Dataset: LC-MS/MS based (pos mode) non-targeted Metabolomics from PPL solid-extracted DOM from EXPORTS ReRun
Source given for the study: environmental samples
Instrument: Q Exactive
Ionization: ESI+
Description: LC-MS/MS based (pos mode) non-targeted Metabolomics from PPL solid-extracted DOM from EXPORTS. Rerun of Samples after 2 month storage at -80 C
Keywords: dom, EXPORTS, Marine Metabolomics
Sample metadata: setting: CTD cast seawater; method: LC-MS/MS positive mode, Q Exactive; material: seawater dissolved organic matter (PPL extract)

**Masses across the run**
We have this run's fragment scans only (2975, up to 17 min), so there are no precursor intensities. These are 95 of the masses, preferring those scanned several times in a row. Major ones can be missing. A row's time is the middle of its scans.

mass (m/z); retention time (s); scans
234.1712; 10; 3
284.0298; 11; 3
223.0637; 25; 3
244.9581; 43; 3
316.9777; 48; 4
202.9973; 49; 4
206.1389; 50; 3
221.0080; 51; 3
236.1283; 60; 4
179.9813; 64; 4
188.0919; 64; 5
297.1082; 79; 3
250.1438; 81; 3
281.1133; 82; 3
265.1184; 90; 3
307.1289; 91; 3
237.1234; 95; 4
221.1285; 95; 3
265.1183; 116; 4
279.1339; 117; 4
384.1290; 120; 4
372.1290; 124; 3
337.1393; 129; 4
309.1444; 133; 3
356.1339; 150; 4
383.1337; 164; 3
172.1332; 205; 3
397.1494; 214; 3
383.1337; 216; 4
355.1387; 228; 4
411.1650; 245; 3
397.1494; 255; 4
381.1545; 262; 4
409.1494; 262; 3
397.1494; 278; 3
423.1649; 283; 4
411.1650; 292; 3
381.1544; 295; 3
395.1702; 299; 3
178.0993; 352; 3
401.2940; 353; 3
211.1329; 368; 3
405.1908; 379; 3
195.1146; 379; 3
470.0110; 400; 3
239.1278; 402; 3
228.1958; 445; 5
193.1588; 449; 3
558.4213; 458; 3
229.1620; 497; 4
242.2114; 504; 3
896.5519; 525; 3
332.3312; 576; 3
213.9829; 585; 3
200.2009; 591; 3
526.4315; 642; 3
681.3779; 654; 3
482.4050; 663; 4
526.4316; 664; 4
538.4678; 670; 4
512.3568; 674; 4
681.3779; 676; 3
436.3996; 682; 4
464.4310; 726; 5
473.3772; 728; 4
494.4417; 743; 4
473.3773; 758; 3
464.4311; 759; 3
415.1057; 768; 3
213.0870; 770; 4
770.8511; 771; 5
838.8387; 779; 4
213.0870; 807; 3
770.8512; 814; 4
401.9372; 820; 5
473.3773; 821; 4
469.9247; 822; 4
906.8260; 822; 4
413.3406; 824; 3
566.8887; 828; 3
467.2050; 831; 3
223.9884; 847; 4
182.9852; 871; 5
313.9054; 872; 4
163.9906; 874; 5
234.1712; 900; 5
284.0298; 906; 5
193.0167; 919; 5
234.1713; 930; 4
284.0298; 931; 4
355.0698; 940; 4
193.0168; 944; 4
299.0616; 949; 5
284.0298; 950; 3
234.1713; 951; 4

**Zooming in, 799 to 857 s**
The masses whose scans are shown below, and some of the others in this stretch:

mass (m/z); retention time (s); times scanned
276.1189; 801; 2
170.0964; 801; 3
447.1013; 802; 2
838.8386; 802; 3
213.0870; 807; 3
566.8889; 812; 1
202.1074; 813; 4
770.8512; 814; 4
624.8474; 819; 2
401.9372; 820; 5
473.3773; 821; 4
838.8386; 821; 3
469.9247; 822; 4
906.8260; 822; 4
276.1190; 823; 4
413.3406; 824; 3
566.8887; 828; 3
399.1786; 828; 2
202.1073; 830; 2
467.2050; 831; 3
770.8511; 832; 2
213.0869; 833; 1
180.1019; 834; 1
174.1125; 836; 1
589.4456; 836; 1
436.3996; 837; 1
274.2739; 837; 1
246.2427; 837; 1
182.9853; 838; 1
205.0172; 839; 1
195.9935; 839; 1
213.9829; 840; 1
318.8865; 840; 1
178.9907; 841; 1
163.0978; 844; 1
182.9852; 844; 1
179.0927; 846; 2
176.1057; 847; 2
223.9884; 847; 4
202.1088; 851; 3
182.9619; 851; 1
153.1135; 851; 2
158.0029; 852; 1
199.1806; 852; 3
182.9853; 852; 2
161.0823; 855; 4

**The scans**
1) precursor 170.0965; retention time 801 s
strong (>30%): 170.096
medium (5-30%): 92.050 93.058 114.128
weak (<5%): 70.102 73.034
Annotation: Ion formula C12H12N+; adduct and structure open.

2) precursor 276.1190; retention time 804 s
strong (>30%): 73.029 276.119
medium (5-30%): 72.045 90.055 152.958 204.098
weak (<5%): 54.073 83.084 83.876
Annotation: Ion formula C10H18N3O6+; adduct and structure open.

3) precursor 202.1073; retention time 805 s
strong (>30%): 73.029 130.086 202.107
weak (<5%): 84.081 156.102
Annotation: Ion formula C9H16NO4+; adduct and structure open.

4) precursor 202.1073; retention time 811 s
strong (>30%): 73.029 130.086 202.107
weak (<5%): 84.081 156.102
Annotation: Ion formula C9H16NO4+; adduct and structure open.

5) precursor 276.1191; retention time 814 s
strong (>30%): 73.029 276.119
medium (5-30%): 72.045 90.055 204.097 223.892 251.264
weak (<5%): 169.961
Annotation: Ion formula C10H18N3O6+; adduct and structure open.

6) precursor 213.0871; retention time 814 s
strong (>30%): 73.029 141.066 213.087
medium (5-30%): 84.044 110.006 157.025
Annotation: C9H13N2O4+; most likely C9H12N2O4 as [M+H]+. No structure assigned.

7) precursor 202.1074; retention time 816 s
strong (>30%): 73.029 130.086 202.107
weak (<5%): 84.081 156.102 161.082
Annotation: Ion formula C9H16NO4+; adduct and structure open.

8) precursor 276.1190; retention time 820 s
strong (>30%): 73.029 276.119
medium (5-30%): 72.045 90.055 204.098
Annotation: Ion formula C10H18N3O6+; adduct and structure open.

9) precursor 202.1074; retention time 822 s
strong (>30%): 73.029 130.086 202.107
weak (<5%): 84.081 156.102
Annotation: Ion formula C9H16NO4+; adduct and structure open.

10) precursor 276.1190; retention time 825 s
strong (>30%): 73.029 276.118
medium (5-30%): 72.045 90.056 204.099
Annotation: Ion formula C10H18N3O6+; adduct and structure open.

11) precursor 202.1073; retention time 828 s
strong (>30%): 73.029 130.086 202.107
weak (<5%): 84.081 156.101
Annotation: Ion formula C9H16NO4+; adduct and structure open.

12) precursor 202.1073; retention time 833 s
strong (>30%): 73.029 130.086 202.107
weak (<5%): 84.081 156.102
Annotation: Ion formula C9H16NO4+; adduct and structure open. Class: Carboxylic acids and derivatives.

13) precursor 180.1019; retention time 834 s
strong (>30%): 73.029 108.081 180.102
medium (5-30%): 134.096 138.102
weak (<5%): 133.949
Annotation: Ion formula C10H14NO2+; adduct and structure open.

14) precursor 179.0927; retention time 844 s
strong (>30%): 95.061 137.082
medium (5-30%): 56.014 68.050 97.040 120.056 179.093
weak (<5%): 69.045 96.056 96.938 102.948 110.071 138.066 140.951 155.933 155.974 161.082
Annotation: Ion formula C8H11N4O+; adduct and structure open.

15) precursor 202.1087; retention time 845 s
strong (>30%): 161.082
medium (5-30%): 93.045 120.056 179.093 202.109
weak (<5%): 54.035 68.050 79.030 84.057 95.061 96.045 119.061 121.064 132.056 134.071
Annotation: Ion formula C10H12N5+; adduct and structure open.

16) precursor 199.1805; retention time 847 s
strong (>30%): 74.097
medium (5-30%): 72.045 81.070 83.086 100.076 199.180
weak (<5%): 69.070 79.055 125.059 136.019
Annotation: C11H23N2O+; most likely C11H22N2O as [M+H]+. No structure assigned. Class: Organic carbonic acids and derivatives.
Candidates for C11H22N2O [M+H]+, with the chance of each:
3-cyclohexyl-1,1-diethylurea, CCN(CC)C(=O)NC1CCCCC1 20%
not listed 80%

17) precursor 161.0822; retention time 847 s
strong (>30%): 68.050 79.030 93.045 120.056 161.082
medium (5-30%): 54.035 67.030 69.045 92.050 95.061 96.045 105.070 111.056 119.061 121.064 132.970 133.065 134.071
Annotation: Ion formula C8H9N4+; adduct and structure open.

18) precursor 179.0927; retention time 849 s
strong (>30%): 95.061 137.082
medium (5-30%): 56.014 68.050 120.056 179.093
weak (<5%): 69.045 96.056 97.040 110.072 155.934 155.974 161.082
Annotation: Ion formula C8H11N4O+; adduct and structure open.

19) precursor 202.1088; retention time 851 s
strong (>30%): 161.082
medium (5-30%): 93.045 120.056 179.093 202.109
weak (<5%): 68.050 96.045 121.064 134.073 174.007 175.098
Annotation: Ion formula C10H12N5+; adduct and structure open.

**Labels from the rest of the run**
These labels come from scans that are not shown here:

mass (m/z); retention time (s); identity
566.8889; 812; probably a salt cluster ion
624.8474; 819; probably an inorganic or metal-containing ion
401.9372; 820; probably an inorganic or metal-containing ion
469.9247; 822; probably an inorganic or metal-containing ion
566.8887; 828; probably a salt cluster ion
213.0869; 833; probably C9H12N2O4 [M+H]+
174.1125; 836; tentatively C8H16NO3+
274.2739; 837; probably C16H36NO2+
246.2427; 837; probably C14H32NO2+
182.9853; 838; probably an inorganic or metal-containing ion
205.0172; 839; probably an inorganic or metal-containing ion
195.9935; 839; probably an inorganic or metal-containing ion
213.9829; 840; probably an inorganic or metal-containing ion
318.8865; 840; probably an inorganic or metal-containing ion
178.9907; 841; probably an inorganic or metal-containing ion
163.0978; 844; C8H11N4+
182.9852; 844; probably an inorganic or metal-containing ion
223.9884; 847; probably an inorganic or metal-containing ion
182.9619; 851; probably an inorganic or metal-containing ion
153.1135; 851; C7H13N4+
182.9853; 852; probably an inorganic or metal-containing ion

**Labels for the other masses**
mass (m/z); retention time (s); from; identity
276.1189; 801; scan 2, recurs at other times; C10H18N3O6+ (perhaps background, or a peak's tail)
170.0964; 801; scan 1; C12H12N+
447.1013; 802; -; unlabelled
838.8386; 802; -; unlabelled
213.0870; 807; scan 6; probably C9H12N2O4 [M+H]+
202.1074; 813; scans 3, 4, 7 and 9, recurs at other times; C9H16NO4+ (perhaps background, or a peak's tail)
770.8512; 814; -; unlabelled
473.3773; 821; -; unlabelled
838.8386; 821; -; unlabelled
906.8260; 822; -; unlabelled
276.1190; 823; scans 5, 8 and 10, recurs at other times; C10H18N3O6+ (perhaps background, or a peak's tail)
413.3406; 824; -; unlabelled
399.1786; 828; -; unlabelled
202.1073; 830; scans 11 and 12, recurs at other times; C9H16NO4+ (perhaps background, or a peak's tail)
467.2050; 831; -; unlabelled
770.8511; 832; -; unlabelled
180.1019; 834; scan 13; C10H14NO2+
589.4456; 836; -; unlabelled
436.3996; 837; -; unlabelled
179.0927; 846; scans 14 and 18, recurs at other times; C8H11N4O+ (perhaps background, or a peak's tail)
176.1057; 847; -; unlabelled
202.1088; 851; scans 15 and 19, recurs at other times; C10H12N5+ (perhaps background, or a peak's tail)
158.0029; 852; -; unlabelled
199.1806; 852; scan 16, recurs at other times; probably C11H22N2O [M+H]+ (perhaps background, or a peak's tail)
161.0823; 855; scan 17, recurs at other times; C8H9N4+ (perhaps background, or a peak's tail)